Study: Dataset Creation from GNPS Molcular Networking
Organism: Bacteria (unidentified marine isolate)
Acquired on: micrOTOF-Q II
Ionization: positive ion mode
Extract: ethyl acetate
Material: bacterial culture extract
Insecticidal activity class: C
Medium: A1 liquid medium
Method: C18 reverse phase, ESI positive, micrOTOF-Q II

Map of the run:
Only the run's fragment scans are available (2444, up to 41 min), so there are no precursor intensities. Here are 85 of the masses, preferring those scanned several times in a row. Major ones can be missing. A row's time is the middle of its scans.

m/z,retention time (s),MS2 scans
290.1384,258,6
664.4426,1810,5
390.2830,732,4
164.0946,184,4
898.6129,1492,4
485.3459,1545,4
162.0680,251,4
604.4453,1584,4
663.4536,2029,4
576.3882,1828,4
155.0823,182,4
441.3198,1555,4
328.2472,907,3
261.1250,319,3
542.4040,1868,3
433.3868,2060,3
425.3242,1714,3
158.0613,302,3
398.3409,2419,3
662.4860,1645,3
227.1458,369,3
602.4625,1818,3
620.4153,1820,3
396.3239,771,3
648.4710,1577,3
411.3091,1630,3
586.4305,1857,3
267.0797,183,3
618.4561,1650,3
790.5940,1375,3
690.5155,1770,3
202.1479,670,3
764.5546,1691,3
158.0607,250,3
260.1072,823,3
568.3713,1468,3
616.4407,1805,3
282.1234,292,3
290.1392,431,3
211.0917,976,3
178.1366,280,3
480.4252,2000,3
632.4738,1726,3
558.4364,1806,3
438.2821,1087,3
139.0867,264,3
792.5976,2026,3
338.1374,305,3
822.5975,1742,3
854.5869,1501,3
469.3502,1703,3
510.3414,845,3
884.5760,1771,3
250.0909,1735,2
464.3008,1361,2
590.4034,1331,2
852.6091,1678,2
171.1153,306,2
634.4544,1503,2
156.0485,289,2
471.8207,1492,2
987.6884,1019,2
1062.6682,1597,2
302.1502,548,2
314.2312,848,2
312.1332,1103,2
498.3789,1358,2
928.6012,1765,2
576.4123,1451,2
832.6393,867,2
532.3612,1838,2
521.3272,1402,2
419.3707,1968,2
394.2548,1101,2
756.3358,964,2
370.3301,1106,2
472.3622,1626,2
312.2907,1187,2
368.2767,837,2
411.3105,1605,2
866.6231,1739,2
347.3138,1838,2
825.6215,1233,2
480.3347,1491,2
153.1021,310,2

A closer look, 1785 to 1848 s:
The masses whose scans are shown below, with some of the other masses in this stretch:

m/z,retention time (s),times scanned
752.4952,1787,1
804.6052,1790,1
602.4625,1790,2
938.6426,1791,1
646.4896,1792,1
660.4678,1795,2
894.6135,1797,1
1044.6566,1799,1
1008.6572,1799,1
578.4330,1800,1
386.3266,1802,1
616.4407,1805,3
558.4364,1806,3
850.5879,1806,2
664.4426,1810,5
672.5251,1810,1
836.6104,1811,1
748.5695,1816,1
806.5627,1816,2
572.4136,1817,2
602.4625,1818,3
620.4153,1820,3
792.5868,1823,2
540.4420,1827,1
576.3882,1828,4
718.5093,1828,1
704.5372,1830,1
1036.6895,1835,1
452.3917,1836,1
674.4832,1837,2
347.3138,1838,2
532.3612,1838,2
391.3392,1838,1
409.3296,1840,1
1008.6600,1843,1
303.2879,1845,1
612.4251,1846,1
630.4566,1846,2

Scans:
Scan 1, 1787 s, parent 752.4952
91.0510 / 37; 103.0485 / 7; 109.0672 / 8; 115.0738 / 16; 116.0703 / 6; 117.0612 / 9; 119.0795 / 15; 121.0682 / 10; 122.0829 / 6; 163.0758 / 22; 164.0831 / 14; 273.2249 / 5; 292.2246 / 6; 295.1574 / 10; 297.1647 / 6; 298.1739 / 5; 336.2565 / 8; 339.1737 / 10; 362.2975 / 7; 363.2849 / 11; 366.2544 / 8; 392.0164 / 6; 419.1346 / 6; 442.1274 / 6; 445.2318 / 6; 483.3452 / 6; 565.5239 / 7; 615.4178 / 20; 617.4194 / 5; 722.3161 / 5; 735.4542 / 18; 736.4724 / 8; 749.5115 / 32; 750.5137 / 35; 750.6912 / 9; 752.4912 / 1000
Small ions: 119.0795 C4H11N2O2+, 116.0703 C5H10NO2+.

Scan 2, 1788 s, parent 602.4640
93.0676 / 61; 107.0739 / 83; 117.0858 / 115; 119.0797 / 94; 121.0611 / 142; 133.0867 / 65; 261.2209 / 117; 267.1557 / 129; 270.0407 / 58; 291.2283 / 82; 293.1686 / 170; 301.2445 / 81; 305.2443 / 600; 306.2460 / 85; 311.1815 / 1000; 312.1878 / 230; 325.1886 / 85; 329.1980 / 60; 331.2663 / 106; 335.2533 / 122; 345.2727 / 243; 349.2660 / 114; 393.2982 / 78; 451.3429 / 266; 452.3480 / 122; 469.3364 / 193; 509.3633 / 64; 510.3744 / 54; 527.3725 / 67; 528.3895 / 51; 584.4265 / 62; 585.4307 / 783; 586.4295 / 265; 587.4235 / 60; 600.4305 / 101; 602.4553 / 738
Ion formula probably C33H64NO8+.
Fragment ions: m/z 602.4553 C33H64NO8+ precursor; m/z 586.4295 C32H60NO8+ loss of CH4; m/z 585.4307 C33H61O8+ loss of NH3; m/z 528.3895 C29H54NO7+ loss of C4H10O; m/z 305.2443 C20H33O2+; m/z 291.2283 C19H31O2+; m/z 267.1557 C15H23O4+; m/z 261.2209 C18H29O+; m/z 93.0676 C7H9+

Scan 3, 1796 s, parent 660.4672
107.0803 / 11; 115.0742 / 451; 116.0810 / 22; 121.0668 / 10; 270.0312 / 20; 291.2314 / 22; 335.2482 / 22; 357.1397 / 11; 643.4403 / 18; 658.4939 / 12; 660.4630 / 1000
Unknown.

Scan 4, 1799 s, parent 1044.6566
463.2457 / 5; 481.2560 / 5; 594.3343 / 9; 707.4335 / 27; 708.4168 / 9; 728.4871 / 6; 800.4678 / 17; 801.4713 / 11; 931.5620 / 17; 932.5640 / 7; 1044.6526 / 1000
C52H91N7NaO13+; most likely C52H91N7O13 as [M+Na]+. No structure assigned. A better scan would help confirm this.
Chance of each structure for C52H91N7O13 [M+Na]+: 0.05 Surfactin B, CC(C)CCCCCCCCC1CC(=O)NC(CCC(=O)O)C(=O)NC(CC(C)C)C(=O)NC(CC(C)C)C(=O)NC(C(C)C)C(=O)NC(CC(=O)O)C(=O)NC(CC(C)C)C(=O)NC(CC(C)C)C(=O)O1; 0.03 Surfactin, CCCCCCCCCCCC1CC(=O)NC(CCC(=O)O)C(=O)NC(CC(C)C)C(=O)NC(CC(C)C)C(=O)NC(C(C)C)C(=O)NC(CC(=O)O)C(=O)NC(CC(C)C)C(=O)NC(CC(C)C)C(=O)O1; 0.03 [Leu4]Surfactin, CC(C)CCCCCCCC1CC(=O)NC(CCC(=O)O)C(=O)NC(CC(C)C)C(=O)NC(CC(C)C)C(=O)NC(CC(C)C)C(=O)NC(CC(=O)O)C(=O)NC(CC(C)C)C(=O)NC(CC(C)C)C(=O)O1; 0.89 something else

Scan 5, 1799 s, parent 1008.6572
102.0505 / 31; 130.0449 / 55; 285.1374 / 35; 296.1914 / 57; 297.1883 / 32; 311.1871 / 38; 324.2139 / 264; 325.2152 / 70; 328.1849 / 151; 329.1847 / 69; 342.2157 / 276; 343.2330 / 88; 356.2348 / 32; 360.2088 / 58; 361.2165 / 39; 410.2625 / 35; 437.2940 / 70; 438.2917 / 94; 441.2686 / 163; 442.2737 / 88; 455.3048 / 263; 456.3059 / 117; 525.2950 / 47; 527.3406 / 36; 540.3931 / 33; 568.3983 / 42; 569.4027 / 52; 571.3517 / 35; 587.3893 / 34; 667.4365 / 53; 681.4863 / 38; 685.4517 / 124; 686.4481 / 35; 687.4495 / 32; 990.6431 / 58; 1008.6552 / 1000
[M+H]+ of C51H89N7O13; probably Surfactin A, CC(C)CCCCCCCC1CC(=O)NC(CCC(=O)O)C(=O)NC(CC(C)C)C(=O)NC(CC(C)C)C(=O)NC(C(C)C)C(=O)NC(CC(=O)O)C(=O)NC(CC(C)C)C(=O)NC(CC(C)C)C(=O)O1 or a near isomer. Likely class: Peptidomimetics.
Chance of each structure for C51H89N7O13 [M+H]+: 0.43 Surfactin A, CC(C)CCCCCCCC1CC(=O)NC(CCC(=O)O)C(=O)NC(CC(C)C)C(=O)NC(CC(C)C)C(=O)NC(C(C)C)C(=O)NC(CC(=O)O)C(=O)NC(CC(C)C)C(=O)NC(CC(C)C)C(=O)O1; 0.14 CCC(C)CCCCCCC1CC(=O)NC(CCC(=O)O)C(=O)NC(CC(C)C)C(=O)NC(CC(C)C)C(=O)NC(C(C)C)C(=O)NC(CC(=O)O)C(=O)NC(CC(C)C)C(=O)NC(CC(C)C)C(=O)O1; 0.43 something else
Fragment ions: m/z 1008.6552 C51H90N7O13+ precursor; m/z 990.6431 C51H88N7O12+ loss of H2O; m/z 296.1914 C10H26N5O5+

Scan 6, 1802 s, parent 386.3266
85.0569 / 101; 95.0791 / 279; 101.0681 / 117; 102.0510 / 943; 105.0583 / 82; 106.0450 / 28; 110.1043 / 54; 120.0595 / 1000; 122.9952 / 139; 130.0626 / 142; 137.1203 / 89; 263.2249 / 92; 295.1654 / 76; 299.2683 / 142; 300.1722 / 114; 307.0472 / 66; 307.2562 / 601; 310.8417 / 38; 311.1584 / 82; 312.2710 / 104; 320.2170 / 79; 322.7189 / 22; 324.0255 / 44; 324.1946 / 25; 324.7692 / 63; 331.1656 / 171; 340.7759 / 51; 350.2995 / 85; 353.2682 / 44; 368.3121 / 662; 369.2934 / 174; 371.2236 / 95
The ion is C22H44NO4+. Some main peaks are unassigned, so the spectrum may be mixed.

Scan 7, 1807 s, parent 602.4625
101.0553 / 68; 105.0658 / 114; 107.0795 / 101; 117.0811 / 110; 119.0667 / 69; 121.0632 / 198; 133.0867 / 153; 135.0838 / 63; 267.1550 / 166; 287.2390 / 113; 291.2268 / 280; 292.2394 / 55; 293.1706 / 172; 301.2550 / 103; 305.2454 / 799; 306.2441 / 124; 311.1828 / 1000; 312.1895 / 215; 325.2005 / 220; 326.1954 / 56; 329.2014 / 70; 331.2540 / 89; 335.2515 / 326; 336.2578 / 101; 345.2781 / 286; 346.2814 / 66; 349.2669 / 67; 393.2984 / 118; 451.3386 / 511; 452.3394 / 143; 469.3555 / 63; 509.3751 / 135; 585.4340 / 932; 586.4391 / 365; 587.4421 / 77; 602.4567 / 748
Ion formula probably C33H64NO8+.
Fragment ions: m/z 602.4567 C33H64NO8+ precursor; m/z 585.4340 C33H61O8+ loss of NH3; m/z 469.3555 C27H49O6+; m/z 326.1954 C17H28NO5+; m/z 325.2005 C18H29O5+; m/z 311.1828 C17H27O5+; m/z 306.2441 C19H32NO2+; m/z 305.2454 C20H33O2+; m/z 293.1706 C17H25O4+; m/z 287.2390 C20H31O+; m/z 267.1550 C15H23O4+; m/z 121.0632 C8H9O+

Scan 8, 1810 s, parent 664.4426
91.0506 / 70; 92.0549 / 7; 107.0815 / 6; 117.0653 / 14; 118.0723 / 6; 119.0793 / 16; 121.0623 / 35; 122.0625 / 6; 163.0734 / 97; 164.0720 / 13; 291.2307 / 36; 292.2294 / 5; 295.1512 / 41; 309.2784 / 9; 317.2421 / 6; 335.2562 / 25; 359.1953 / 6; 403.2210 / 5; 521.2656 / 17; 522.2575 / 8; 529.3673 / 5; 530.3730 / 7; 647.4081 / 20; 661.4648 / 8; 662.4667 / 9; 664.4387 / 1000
Ion formula probably C37H62NO9+.
Fragment ions: m/z 664.4387 C37H62NO9+ precursor; m/z 647.4081 C37H59O9+ loss of NH3; m/z 359.1953 C25H27O2+; m/z 335.2562 C21H35O3+; m/z 309.2784 C20H37O2+; m/z 295.1512 C16H23O5+; m/z 291.2307 C19H31O2+; m/z 163.0734 C10H11O2+; m/z 121.0623 C8H9O+

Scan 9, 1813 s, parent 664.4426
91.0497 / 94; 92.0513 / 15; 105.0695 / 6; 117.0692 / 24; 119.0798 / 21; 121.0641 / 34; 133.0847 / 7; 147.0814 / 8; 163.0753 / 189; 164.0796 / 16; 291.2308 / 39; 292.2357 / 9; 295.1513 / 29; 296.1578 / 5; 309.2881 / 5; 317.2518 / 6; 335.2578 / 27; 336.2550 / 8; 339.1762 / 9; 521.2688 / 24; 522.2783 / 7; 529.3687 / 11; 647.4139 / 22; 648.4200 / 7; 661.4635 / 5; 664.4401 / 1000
Ion formula probably C37H62NO9+.
Fragment ions: m/z 664.4401 C37H62NO9+ precursor; m/z 647.4139 C37H59O9+ loss of NH3; m/z 521.2688 C28H41O9+; m/z 336.2550 C20H34NO3+; m/z 335.2578 C21H35O3+; m/z 295.1513 C16H23O5+; m/z 291.2308 C19H31O2+; m/z 163.0753 C10H11O2+; m/z 147.0814 C10H11O+; m/z 121.0641 C8H9O+; m/z 117.0692 C9H9+

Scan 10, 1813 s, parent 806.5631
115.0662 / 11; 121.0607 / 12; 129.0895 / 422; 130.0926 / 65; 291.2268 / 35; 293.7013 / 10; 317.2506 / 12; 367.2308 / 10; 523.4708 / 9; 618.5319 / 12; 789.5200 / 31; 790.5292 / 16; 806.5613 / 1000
Ion formula probably C42H80NO13+.
Fragment ions: m/z 806.5613 C42H80NO13+ precursor; m/z 129.0895 C7H13O2+

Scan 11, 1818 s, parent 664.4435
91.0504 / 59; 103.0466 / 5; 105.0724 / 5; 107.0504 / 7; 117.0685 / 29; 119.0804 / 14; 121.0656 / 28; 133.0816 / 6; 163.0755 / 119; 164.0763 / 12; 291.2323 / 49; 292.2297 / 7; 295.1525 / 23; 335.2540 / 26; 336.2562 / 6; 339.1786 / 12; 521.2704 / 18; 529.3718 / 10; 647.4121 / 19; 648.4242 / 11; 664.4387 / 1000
Ion formula probably C37H62NO9+.
Fragment ions: m/z 664.4387 C37H62NO9+ precursor; m/z 647.4121 C37H59O9+ loss of NH3; m/z 529.3718 C29H53O8+; m/z 521.2704 C28H41O9+; m/z 339.1786 C18H27O6+; m/z 335.2540 C21H35O3+; m/z 295.1525 C16H23O5+; m/z 291.2323 C19H31O2+; m/z 163.0755 C10H11O2+; m/z 121.0656 C8H9O+; m/z 117.0685 C9H9+; m/z 107.0504 C7H7O+

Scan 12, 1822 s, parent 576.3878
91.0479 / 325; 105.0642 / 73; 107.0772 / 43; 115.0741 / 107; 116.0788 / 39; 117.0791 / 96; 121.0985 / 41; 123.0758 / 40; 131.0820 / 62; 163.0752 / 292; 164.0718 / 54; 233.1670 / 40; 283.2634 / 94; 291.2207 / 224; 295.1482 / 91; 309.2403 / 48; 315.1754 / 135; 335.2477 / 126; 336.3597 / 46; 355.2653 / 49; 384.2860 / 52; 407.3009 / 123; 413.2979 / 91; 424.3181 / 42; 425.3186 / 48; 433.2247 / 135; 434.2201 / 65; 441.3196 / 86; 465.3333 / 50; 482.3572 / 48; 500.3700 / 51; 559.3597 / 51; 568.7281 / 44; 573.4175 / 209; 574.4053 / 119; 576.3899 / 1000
The ion is C33H54NO7+. A better scan would help confirm this.
Fragment ions: m/z 576.3899 C33H54NO7+ precursor; m/z 559.3597 C33H51O7+ loss of NH3; m/z 500.3700 C31H50NO4+ loss of C2H4O3; m/z 482.3572 C31H48NO3+ loss of C2H6O4; m/z 465.3333 C31H45O3+; m/z 441.3196 C25H45O6+; m/z 434.2201 C23H32NO7+; m/z 433.2247 C24H33O7+; m/z 425.3186 C32H41+; m/z 424.3181 C28H42NO2+; m/z 407.3009 C21H43O7+; m/z 384.2860 C25H38NO2+; m/z 355.2653 C24H35O2+; m/z 336.3597 C23H46N+; m/z 309.2403 C19H33O3+; m/z 295.1482 C23H19+; m/z 283.2634 C18H35O2+; m/z 164.0718 C9H10NO2+; m/z 163.0752 C10H11O2+; m/z 115.0741 C6H11O2+

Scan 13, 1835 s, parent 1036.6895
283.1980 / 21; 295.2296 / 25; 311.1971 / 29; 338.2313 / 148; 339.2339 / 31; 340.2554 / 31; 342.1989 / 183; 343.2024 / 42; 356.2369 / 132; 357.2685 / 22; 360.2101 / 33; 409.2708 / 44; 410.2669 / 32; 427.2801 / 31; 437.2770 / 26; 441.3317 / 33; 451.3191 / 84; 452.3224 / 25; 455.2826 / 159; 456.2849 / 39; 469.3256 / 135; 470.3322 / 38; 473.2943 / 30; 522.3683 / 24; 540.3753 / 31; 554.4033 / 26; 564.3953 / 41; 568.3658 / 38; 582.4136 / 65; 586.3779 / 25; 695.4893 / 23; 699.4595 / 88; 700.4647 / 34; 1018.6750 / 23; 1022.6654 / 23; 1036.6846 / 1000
C53H94N7O13+; most likely C53H93N7O13 as [M+H]+. No structure assigned.
Fragment ions: m/z 1036.6846 C53H94N7O13+ precursor; m/z 1022.6654 C52H92N7O13+ loss of CH2; m/z 1018.6750 C53H92N7O12+ loss of H2O; m/z 295.2296 C12H31N4O4+

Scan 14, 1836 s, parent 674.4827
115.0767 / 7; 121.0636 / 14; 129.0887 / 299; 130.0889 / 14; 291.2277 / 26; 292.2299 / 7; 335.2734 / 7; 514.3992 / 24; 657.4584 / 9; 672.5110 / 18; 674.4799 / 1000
Ion formula probably C36H68NO10+.
Fragment ions: m/z 674.4799 C36H68NO10+ precursor; m/z 291.2277 C19H31O2+; m/z 129.0887 C7H13O2+; m/z 121.0636 C8H9O+

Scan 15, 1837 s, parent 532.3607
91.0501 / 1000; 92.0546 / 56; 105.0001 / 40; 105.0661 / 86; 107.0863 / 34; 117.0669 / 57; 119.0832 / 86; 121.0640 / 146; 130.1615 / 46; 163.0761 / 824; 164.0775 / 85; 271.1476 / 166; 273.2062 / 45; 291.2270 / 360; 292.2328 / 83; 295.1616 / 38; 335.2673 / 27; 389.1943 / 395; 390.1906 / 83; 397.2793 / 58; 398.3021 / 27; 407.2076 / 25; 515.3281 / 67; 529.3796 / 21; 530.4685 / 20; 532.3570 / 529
Ranked ion formulas (unconfirmed): C26H50N3O8+ 0.14.

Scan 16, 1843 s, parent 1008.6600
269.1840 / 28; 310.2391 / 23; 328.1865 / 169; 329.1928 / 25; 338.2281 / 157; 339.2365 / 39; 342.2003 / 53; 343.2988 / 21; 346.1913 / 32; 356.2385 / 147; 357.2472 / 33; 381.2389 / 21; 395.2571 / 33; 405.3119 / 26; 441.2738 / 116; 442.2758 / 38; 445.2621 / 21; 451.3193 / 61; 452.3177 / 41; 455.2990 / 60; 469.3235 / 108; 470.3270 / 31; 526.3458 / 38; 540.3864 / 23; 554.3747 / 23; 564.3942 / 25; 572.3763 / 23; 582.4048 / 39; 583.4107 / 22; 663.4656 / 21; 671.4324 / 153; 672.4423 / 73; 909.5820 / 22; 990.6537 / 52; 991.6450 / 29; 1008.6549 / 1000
C51H90N7O13+; most likely C51H89N7O13 as [M+H]+. No structure assigned. Likely class: Peptidomimetics.
Fragment ions: m/z 1008.6549 C51H90N7O13+ precursor; m/z 990.6537 C51H88N7O12+ loss of H2O; m/z 343.2988 C24H39O+; m/z 269.1840 C14H25N2O3+

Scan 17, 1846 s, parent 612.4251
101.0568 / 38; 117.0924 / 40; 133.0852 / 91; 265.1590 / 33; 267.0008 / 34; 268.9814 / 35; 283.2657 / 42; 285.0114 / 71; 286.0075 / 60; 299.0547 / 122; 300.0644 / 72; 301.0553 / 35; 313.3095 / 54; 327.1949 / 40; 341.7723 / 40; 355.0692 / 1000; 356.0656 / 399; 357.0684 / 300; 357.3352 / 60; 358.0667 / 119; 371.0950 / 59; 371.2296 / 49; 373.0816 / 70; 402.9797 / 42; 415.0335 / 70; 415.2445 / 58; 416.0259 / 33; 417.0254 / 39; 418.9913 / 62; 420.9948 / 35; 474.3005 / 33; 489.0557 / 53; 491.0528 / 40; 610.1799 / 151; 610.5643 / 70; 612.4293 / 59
Reads as siloxane background ion.

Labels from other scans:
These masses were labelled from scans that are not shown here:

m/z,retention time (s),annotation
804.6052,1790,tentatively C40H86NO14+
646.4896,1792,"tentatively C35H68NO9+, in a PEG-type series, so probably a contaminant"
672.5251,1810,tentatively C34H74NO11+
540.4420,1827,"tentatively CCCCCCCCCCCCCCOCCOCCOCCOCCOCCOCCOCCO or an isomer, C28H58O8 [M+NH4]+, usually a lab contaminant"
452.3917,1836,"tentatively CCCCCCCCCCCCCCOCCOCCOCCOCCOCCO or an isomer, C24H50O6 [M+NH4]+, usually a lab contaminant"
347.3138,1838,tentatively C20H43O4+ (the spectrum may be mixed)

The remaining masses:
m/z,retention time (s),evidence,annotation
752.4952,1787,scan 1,unlabelled
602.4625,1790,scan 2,"tentatively C33H64NO8+, in a PEG-type series, so probably a contaminant"
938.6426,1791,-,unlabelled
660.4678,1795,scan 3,unlabelled
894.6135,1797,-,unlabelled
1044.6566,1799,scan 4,probably C52H91N7O13 [M+Na]+
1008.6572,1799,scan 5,"likely Surfactin A or an isomer, C51H89N7O13 [M+H]+"
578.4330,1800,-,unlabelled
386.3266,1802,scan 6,probably C22H44NO4+ (the spectrum may be mixed)
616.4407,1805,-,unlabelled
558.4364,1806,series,"likely an ethoxylated polymer, one of a series 44.026 Da apart in neutral mass"
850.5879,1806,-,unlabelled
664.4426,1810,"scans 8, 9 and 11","tentatively C37H62NO9+, in a PEG-type series, so probably a contaminant"
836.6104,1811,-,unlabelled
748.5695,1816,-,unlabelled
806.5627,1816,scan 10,tentatively C42H80NO13+
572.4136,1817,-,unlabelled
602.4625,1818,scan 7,"tentatively C33H64NO8+, in a PEG-type series, so probably a contaminant"
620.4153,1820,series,"likely an ethoxylated polymer, one of a series 44.026 Da apart in neutral mass"
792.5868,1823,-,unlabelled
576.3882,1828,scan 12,"probably C33H54NO7+, in a PEG-type series, so probably a contaminant"
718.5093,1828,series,"likely an ethoxylated polymer, one of a series 44.026 Da apart in neutral mass"
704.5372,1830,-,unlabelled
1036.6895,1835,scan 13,probably C53H93N7O13 [M+H]+
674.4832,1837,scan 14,"tentatively C36H68NO10+, in a PEG-type series, so probably a contaminant"
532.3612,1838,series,"likely an ethoxylated polymer, one of a series 44.026 Da apart in neutral mass"
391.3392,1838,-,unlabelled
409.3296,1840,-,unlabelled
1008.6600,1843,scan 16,probably C51H89N7O13 [M+H]+
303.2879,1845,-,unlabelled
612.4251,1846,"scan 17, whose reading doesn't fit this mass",unlabelled
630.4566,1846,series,"likely an ethoxylated polymer, one of a series 44.026 Da apart in neutral mass"